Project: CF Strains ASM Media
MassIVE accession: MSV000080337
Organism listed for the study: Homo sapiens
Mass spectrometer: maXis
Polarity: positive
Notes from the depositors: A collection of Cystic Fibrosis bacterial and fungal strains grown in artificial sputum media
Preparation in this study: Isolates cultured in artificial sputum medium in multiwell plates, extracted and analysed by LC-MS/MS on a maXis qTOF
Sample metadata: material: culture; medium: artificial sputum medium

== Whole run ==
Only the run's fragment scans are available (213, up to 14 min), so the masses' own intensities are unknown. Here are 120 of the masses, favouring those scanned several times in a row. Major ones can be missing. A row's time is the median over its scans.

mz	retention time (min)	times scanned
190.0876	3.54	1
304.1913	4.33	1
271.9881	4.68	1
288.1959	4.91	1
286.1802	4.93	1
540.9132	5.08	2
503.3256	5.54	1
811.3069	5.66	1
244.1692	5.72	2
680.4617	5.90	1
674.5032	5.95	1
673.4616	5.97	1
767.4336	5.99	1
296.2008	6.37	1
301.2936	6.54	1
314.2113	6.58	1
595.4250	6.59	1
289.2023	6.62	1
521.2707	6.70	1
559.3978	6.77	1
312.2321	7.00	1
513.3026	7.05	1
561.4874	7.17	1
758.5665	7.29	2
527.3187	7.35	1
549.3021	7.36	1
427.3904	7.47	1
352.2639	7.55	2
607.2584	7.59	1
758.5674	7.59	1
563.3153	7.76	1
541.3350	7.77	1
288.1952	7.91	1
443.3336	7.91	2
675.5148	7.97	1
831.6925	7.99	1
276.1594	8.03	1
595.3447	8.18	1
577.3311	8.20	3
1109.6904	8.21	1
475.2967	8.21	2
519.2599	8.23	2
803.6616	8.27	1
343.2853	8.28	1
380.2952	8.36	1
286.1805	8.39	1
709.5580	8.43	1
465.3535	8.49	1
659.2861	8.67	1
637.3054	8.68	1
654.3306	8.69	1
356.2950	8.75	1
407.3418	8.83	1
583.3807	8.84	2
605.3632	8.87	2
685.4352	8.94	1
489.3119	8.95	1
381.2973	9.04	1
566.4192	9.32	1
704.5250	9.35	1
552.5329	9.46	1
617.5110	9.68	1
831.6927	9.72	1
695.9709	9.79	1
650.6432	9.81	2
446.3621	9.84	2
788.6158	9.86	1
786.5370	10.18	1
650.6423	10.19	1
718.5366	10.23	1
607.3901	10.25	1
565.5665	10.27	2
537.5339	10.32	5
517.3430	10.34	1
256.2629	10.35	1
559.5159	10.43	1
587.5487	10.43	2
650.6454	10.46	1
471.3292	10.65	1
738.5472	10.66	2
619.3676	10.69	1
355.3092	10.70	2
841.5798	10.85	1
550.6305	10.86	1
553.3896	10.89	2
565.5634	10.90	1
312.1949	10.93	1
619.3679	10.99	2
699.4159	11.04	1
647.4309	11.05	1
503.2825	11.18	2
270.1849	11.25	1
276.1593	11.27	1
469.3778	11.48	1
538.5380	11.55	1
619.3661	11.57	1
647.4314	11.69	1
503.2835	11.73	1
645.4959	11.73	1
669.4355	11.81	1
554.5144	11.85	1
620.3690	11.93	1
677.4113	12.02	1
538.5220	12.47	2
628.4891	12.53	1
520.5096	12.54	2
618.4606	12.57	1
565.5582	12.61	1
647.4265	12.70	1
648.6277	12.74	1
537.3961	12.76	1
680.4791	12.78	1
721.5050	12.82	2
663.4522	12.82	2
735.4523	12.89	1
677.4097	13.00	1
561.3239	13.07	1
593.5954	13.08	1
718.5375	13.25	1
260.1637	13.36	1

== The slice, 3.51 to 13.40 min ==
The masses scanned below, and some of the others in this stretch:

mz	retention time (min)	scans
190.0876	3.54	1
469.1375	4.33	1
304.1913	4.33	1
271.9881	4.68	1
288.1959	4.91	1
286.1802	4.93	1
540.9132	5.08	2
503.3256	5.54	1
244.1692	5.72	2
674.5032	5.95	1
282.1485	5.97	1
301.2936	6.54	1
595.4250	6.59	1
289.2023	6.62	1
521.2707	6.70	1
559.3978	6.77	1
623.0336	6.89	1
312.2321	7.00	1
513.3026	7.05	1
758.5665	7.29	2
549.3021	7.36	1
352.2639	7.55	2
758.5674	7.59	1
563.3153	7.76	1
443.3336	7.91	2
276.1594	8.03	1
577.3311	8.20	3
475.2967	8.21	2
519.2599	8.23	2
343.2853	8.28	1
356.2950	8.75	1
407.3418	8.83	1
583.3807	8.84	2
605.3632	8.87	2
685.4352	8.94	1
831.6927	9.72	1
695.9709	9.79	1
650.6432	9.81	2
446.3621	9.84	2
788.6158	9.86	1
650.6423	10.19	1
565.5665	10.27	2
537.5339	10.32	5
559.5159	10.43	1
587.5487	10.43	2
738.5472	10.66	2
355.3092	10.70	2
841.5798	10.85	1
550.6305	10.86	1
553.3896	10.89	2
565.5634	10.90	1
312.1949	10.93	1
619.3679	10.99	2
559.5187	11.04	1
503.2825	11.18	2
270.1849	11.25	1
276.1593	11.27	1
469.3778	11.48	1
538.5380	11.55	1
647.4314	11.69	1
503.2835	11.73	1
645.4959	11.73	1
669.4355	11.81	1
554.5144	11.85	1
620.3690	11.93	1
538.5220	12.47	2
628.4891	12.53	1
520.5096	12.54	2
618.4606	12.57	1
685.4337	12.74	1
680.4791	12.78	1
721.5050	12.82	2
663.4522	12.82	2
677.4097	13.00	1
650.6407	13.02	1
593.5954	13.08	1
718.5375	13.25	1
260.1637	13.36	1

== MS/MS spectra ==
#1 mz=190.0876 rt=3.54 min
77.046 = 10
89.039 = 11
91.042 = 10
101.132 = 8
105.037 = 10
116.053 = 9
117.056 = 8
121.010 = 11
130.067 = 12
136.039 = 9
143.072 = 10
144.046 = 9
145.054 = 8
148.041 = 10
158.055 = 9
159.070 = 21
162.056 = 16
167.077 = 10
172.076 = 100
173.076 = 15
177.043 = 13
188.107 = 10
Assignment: Ion formula probably C11H12NO2+. The call may need more than this one scan.
Peak formulas, by exact mass:
  172.076 C11H10NO+ (loss of H2O)
  162.056 C9H8NO2+ (loss of C2H4)
  148.041 C8H6NO2+ (loss of C3H6)
  144.046 C9H6NO+ (loss of C2H6O)
  136.039 C7H6NO2+ (loss of C4H6)
  89.039 C7H5+

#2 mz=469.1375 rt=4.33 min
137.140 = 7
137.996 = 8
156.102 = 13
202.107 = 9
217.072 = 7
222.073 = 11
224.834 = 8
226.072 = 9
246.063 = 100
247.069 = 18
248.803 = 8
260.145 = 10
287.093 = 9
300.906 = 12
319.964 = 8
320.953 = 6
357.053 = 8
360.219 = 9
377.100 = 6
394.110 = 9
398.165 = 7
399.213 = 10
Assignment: C26H18N6NaO2+; most likely C13H9N3O as [2M+Na]+. No structure assigned. Another ion of the same compound would help confirm this.
Peak formulas, by exact mass:
  377.100 C21H14N4NaO2+ (loss of C5H4N2)
  246.063 C13H9N3NaO+
  226.072 C11H8N5O+
  222.073 C10H9N5Na+

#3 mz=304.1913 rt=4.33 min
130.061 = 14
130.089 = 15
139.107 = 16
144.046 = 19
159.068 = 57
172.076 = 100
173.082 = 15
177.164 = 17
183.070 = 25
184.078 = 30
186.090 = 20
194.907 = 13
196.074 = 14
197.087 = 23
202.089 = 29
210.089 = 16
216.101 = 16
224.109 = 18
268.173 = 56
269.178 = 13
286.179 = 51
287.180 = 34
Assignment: Ion formula probably C18H26NO3+.

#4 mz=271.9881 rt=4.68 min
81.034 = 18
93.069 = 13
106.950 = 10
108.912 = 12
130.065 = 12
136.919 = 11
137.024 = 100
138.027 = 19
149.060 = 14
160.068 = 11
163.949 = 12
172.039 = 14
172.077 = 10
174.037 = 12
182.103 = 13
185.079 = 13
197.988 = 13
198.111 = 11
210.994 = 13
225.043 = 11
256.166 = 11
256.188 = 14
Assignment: [M+H]+ of C11H7Cl2NO3; best candidate, uncertain: Pyoluteorin, O=C(c1cc(Cl)c(Cl)[nH]1)c1c(O)cccc1O. Much of the strong signal is not assigned to this ion.

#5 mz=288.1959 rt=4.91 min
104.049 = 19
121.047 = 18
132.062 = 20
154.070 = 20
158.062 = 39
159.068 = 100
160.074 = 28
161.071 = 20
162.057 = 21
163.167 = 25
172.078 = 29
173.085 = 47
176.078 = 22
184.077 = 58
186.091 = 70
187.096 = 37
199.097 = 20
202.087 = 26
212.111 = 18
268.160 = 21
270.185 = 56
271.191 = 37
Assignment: The ion is C18H26NO2+. Much of the strong signal is not assigned to this ion.

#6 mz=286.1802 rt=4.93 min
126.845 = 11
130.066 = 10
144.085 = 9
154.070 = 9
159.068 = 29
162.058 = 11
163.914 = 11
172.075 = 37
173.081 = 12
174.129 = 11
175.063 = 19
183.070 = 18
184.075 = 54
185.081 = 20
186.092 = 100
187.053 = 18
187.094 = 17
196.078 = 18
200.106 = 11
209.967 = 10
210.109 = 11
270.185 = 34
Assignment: Formula candidates: C18H24NO2+, score 0.92. The first would be C18H23NO2 as [M+H]+. Assuming C18H24NO2+: assigned product ions: 200.106 C13H14NO+, 186.092 C12H12NO+, 184.075 C12H10NO+, 174.129 C12H16N+, 172.075 C11H10NO+, 130.066 C9H8N+. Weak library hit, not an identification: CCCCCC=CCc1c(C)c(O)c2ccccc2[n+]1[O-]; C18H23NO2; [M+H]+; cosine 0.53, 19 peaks.

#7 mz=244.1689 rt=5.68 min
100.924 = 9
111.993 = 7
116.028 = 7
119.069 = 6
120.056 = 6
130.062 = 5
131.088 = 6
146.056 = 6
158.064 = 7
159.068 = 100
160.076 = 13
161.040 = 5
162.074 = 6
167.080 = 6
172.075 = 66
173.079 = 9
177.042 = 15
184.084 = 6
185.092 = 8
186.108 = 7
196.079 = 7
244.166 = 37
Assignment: C16H22NO+; most likely C16H21NO as [M+H]+. No structure assigned. This scan alone may not settle the call.
Ranked candidates for C16H21NO [M+H]+:
  HHQ, CCCCCCCc1cc(=O)c2ccccc2[nH]1 0.12
  2-(5-methylhexyl)-1H-quinolin-4-one, CC(C)CCCCc1cc(=O)c2ccccc2[nH]1 0.07
  other 0.81
Peak formulas, by exact mass:
  172.075 C11H10NO+ (loss of C5H12)
  160.076 C10H10NO+ (loss of C6H12)

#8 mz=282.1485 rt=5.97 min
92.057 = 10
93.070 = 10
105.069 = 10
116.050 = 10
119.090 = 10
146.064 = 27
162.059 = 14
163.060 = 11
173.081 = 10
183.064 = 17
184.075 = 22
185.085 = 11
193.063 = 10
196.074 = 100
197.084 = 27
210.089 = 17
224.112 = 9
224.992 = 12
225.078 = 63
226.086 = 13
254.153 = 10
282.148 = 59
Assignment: C18H20NO2+; most likely C18H19NO2 as [M+H]+. No structure assigned.
Ranked candidates for C18H19NO2 [M+H]+:
  2-butyl-1-ethyl-9H-carbazole-3,4-dione, CCCCC1=C(CC)c2[nH]c3ccccc3c2C(=O)C1=O 0.06
  glybomine C, CC(C)=CCc1c(O)ccc2[nH]c3cc(O)c(C)cc3c12 0.04
  other 0.90
Peak formulas, by exact mass:
  282.148 C18H20NO2+ precursor
  254.153 C17H20NO+ (loss of CO)
  226.086 C14H12NO2+ (loss of C4H8)
  196.074 C13H10NO+ (loss of C5H10O)
  184.075 C12H10NO+ (loss of C6H10O)
  116.050 C8H6N+
  105.069 C8H9+
  93.070 C7H9+

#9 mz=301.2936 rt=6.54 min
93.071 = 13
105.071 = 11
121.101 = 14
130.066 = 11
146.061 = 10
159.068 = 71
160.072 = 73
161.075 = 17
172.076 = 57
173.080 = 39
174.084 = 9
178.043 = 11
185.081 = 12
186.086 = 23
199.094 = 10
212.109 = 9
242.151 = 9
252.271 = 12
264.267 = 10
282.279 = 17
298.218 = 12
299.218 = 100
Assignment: Ion formula probably C18H38NO2+. The selected precursor is its M+1 isotope peak.

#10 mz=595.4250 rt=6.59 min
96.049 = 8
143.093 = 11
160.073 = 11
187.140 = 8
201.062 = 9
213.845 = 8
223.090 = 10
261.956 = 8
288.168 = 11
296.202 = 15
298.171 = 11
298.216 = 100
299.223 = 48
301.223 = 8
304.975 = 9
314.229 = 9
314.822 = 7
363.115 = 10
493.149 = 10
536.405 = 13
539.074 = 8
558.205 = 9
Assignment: Ion formula probably C40H55N2O2+. This scan alone may not settle the call.
Peak formulas, by exact mass:
  298.216 C20H28NO+
  296.202 C20H26NO+

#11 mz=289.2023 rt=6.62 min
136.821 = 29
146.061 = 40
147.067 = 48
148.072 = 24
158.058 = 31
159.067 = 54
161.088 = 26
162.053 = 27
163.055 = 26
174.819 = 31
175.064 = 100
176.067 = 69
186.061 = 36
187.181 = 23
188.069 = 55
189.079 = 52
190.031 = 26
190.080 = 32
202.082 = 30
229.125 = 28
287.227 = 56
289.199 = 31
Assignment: No confident formula. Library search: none.

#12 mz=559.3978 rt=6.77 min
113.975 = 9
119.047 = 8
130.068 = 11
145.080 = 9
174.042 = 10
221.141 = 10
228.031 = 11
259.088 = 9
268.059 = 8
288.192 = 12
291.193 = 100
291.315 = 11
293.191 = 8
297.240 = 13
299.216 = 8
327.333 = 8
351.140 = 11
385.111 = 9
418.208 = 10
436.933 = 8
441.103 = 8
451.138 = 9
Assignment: Ion formula probably C32H56NaO6+.
Peak formulas, by exact mass:
  293.191 C21H25O+
  119.047 C6H8NaO+

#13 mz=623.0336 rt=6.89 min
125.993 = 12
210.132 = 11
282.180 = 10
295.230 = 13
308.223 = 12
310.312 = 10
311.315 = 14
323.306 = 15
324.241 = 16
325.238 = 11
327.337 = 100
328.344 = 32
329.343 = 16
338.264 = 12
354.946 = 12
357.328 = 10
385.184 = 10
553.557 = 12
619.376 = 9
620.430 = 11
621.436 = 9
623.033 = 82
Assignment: No confident formula. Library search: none.

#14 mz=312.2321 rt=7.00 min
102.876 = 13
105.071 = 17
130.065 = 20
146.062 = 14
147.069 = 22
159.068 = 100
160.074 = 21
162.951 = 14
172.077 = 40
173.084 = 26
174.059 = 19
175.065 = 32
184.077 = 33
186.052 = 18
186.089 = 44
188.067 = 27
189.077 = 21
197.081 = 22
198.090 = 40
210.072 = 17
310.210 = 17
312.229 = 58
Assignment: By mass alone: 130.065 C9H8N+, 105.071 C8H9+. Often a marker: 130.065 (indole methylene); isomers are possible. No confident formula. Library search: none.

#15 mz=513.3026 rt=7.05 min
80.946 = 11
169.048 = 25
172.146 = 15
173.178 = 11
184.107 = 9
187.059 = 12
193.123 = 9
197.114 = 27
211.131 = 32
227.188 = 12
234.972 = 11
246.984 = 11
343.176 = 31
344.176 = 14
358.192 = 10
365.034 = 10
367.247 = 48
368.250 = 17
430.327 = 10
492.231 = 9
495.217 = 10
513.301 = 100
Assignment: Ion formula probably C25H46NaO9+.
Ranked candidates for C25H46O9 [M+Na]+:
  CCCCCCCC(CC(=O)O)OC(=O)CC(CCCCCC)OC1OC(C)C(O)C(O)C1O 0.15
  CCCCCCCC(CC(=O)O)OC(=O)CC(CCCCCCC)OC1OCC(O)C(O)C1O 0.04
  other 0.81
Peak formulas, by exact mass:
  513.301 C25H46NaO9+ precursor
  211.131 C10H20NaO3+
  197.114 C9H18NaO3+
  193.123 C12H17O2+
  169.048 C6H10NaO4+

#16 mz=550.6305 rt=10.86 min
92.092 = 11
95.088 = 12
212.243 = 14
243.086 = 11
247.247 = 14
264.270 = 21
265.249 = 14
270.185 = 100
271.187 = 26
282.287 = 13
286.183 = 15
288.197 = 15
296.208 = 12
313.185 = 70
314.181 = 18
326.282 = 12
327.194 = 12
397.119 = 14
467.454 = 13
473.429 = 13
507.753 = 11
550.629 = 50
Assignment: Ion formula probably C38H80N+. This scan alone may not settle the call. Much of the strong signal is not assigned to this ion.

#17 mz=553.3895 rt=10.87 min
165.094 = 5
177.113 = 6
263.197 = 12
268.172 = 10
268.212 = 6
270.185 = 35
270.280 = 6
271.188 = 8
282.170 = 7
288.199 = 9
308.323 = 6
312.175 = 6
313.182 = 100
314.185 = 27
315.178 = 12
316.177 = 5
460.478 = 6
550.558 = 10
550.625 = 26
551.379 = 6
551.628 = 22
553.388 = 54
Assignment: Ion formula probably C30H58NaO5S+. This scan alone may not settle the call.
Ranked candidates for C30H58O5S [M+Na]+:
  Didodecyl 3,3'-sulphinylbispropionate, CCCCCCCCCCCCOC(=O)CC[S+]([O-])CCC(=O)OCCCCCCCCCCCC 0.24
  other 0.76
Peak formulas, by exact mass:
  553.388 C30H58NaO5S+ precursor
  263.197 C15H28NaO2+
  165.094 C7H17O2S+

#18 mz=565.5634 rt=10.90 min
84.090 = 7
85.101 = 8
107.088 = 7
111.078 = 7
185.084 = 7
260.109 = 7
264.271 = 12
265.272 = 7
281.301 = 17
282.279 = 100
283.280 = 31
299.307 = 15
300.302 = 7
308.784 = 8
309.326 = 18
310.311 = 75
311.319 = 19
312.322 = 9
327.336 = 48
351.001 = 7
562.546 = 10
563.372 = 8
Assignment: Tentatively N-[2-(hexadecanoylamino)ethyl]octadecanamide, CCCCCCCCCCCCCCCCCC(=O)NCCNC(=O)CCCCCCCCCCCCCCC or a related isomer (C36H72N2O2, [M+H]+). This scan alone may not settle the call.
Peak formulas, by exact mass:
  327.336 C20H43N2O+
  310.311 C20H40NO+
  309.326 C20H41N2+
  299.307 C18H39N2O+
  282.279 C18H36NO+
  85.101 C6H13+

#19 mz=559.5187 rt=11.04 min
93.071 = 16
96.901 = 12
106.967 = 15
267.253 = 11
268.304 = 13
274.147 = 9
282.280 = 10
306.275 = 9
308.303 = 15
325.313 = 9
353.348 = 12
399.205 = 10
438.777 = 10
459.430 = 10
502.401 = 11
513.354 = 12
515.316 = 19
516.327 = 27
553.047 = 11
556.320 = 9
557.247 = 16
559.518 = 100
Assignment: Ion formula probably C34H68N2NaO2+. Another ion of the same compound would help confirm this.

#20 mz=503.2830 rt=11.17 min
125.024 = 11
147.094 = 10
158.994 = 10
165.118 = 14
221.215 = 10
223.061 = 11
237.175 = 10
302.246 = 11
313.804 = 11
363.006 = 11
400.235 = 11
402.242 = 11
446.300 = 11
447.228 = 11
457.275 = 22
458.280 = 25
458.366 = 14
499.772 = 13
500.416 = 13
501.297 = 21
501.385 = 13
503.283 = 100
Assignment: Mass differences fit CH2O2 to 457.275. By mass alone: 125.024 C6H5O3+. No confident formula. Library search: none.

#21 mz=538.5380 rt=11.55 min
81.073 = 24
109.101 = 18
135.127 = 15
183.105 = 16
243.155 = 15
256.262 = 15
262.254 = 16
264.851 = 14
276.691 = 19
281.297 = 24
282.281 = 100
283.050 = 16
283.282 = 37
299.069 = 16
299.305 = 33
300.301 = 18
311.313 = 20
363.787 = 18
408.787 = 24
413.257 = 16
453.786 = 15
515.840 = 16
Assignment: Ion formula probably C34H69N2O2+. The selected precursor is its M+1 isotope peak.

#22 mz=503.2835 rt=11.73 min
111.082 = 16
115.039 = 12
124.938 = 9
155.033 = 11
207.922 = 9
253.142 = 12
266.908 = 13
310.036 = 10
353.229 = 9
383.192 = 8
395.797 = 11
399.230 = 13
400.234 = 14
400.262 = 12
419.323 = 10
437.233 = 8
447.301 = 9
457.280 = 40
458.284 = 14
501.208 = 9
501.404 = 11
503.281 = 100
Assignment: Mass differences fit CH2O2 to 457.280. By mass alone: 115.039 C5H7O3+. No confident formula. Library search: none.

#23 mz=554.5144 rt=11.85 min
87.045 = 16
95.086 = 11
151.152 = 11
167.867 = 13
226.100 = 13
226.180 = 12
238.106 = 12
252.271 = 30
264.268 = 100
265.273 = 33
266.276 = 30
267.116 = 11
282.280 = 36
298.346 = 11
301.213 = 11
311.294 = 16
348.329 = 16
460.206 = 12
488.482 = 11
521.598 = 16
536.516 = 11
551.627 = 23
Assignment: Likely the lipid Cer 34:1;O3 (C34H67NO4, [M+H]+).

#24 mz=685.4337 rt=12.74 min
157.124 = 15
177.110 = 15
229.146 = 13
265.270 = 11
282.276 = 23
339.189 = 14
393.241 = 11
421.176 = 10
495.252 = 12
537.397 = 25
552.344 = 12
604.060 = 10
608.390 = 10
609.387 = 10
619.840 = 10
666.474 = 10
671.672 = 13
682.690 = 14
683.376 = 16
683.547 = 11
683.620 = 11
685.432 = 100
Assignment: Ion formula probably C42H63NaO4P+. Another ion of the same compound would help confirm this. Much of the strong signal is not assigned to this ion.

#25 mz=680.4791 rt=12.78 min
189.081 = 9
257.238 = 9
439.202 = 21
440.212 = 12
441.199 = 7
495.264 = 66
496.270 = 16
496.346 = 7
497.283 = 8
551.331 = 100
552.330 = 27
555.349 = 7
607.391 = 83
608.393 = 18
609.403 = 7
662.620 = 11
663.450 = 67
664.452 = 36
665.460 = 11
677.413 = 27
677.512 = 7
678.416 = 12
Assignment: Ion formula probably C42H67NO4P+.
Peak formulas, by exact mass:
  664.452 C41H63NO4P+ (loss of CH4)
  663.450 C42H64O4P+ (loss of NH3)
  609.403 C38H58O4P+ (loss of C4H9N)
  607.391 C38H56O4P+ (loss of C4H11N)
  551.331 C34H48O4P+
  497.283 C30H42O4P+
  495.264 C30H40O4P+
  439.202 C26H32O4P+

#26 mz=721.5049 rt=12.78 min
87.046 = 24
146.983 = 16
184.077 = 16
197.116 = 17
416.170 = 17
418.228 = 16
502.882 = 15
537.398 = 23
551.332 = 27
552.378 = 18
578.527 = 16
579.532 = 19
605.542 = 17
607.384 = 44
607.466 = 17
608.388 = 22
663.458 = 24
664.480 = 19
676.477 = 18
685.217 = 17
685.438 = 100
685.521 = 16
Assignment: Ion formula probably C44H70N2O4P+. Another ion of the same compound would help confirm this.

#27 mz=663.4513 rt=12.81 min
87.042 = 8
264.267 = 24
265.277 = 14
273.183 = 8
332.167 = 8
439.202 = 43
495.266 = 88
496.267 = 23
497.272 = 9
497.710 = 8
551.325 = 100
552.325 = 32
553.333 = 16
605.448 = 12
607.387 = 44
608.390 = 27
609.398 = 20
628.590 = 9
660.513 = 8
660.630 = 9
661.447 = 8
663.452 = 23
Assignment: Tentatively Tris(2,4-di-tert-butylphenyl)phosphate, CC(C)(C)c1ccc(OP(=O)(Oc2ccc(C(C)(C)C)cc2C(C)(C)C)Oc2ccc(C(C)(C)C)cc2C(C)(C)C)c(C(C)(C)C)c1 or a related isomer (C42H63O4P, [M+H]+). This scan alone may not settle the call.
Ranked candidates for C42H63O4P [M+H]+:
  Tris(2,4-di-tert-butylphenyl)phosphate, CC(C)(C)c1ccc(OP(=O)(Oc2ccc(C(C)(C)C)cc2C(C)(C)C)Oc2ccc(C(C)(C)C)cc2C(C)(C)C)c(C(C)(C)C)c1 0.39
  tris(2,6-ditert-butylphenyl) phosphate, CC(C)(C)c1cccc(C(C)(C)C)c1OP(=O)(Oc1c(C(C)(C)C)cccc1C(C)(C)C)Oc1c(C(C)(C)C)cccc1C(C)(C)C 0.05
  tris(2,5-ditert-butylphenyl) phosphate, CC(C)(C)c1ccc(C(C)(C)C)c(OP(=O)(Oc2cc(C(C)(C)C)ccc2C(C)(C)C)Oc2cc(C(C)(C)C)ccc2C(C)(C)C)c1 0.03
  other 0.53
Peak formulas, by exact mass:
  607.387 C38H56O4P+ (loss of C4H8)
  551.325 C34H48O4P+
  495.266 C30H40O4P+
  439.202 C26H32O4P+

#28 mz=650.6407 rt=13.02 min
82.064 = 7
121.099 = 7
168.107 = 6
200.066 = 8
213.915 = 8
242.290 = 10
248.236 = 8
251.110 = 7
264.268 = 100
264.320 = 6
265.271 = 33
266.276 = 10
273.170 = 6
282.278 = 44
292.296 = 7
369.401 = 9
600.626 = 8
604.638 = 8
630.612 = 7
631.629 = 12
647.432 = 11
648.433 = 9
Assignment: C42H84NO3+; most likely C42H83NO3 as [M+H]+. No structure assigned.
Peak formulas, by exact mass:
  604.638 C41H82NO+ (loss of CH2O2)
  282.278 C18H36NO+
  264.268 C18H34N+
  248.236 C17H30N+
  82.064 C5H8N+

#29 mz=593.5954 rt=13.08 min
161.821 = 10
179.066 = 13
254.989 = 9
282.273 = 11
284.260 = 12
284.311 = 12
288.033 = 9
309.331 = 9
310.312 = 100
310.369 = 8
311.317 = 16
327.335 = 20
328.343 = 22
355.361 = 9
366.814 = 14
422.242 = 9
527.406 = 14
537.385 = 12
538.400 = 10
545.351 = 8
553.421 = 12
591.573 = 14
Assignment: C38H77N2O2+; most likely C38H76N2O2 as [M+H]+. No structure assigned.
Ranked candidates for C38H76N2O2 [M+H]+:
  CCCCCCCCCCCCCCCCCC(=O)NCCNC(=O)CCCCCCCCCCCCCCCCC 0.38
  CC(C)CCCCCCCCCCCCCCC(=O)NCCNC(=O)CCCCCCCCCCCCCCC(C)C 0.06
  other 0.56
Peak formulas, by exact mass:
  327.335 C20H43N2O+
  310.312 C20H40NO+
  284.260 C17H34NO2+

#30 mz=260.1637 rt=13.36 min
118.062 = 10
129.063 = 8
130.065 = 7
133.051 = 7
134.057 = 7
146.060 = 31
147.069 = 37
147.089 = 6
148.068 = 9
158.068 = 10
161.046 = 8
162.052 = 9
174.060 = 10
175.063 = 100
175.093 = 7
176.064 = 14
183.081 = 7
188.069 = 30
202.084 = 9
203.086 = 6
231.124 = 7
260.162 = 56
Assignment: By mass alone: 130.065 C9H8N+. Formula candidates: C16H22NO2+, score 0.31. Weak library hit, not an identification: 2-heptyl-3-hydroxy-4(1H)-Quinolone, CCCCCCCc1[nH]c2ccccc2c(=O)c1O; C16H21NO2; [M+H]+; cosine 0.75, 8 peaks.

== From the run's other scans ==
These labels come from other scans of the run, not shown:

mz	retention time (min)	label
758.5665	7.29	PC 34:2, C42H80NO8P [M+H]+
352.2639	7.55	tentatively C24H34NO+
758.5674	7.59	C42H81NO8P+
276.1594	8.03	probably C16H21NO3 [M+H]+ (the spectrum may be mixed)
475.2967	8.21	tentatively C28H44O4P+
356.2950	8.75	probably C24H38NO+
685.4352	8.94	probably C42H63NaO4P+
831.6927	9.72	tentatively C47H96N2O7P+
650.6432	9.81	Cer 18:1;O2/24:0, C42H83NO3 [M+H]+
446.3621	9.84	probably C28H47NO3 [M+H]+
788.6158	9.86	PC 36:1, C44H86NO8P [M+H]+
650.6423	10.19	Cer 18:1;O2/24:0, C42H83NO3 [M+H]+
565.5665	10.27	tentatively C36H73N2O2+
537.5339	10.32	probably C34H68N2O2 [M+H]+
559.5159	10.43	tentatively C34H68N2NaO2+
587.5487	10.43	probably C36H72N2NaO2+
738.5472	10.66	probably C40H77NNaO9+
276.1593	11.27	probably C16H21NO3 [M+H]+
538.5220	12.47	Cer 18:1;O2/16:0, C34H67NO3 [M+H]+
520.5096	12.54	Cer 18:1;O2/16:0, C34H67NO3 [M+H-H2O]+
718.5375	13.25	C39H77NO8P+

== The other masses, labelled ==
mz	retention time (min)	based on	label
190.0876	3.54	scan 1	tentatively C11H12NO2+
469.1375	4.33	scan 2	probably C13H9N3O [2M+Na]+
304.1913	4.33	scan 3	tentatively C18H26NO3+
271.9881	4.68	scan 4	tentatively Pyoluteorin, C11H7Cl2NO3 [M+H]+ (the spectrum may be mixed)
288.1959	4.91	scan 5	probably C18H26NO2+ (the spectrum may be mixed)
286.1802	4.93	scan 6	unlabelled
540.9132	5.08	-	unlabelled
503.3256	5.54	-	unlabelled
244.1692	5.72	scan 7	probably C16H21NO [M+H]+
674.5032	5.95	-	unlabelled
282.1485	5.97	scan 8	probably C18H19NO2 [M+H]+
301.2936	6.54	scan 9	perhaps an isotope peak of C18H38NO2+
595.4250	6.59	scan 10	tentatively C40H55N2O2+
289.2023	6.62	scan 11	unlabelled
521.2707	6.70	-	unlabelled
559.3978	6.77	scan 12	tentatively C32H56NaO6+
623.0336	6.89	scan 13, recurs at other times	unlabelled (perhaps background, or a peak's tail)
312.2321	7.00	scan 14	unlabelled
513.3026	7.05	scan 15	tentatively C25H46NaO9+
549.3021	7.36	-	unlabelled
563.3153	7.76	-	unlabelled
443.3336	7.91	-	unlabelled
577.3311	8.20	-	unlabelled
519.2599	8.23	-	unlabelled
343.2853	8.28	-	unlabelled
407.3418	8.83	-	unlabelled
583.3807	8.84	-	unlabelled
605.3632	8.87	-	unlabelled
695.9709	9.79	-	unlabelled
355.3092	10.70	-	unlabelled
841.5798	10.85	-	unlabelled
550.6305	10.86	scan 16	tentatively C38H80N+ (the spectrum may be mixed)
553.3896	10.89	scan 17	tentatively C30H58NaO5S+
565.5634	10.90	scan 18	tentatively N-[2-(hexadecanoylamino)ethyl]octadecanamide or an isomer, C36H72N2O2 [M+H]+, usually a lab contaminant
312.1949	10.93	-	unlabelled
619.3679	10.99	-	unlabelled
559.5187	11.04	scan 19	tentatively C34H68N2NaO2+
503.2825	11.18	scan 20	unlabelled
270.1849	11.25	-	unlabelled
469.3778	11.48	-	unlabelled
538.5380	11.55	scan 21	perhaps an isotope peak of C34H69N2O2+
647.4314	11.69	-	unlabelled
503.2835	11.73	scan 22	unlabelled
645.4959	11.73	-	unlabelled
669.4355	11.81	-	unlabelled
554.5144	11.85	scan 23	likely Cer 34:1;O3, C34H67NO4 [M+H]+
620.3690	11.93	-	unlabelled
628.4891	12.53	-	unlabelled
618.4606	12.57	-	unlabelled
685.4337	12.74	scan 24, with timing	probably [M+Na]+ of the molecule that gives 663.4522 (tentatively Tris(2,4-di-tert-butylphenyl)phosphate or an isomer), usually a lab contaminant
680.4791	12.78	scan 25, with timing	probably [M+NH4]+ of the molecule that gives 663.4522 (tentatively Tris(2,4-di-tert-butylphenyl)phosphate or an isomer), usually a lab contaminant
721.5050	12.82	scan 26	tentatively C44H70N2O4P+
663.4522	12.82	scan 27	tentatively Tris(2,4-di-tert-butylphenyl)phosphate or an isomer, C42H63O4P [M+H]+, usually a lab contaminant
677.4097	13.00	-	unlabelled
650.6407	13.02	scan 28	probably C42H83NO3 [M+H]+
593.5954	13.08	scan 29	probably C38H76N2O2 [M+H]+
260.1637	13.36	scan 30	unlabelled

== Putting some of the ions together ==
- At 12.82 min, 3 masses probably come from one molecule, tentatively Tris(2,4-di-tert-butylphenyl)phosphate or an isomer (C42H63O4P), usually a lab contaminant: 663.4522 [M+H]+, 685.4337 [M+Na]+ and 680.4791 [M+NH4]+.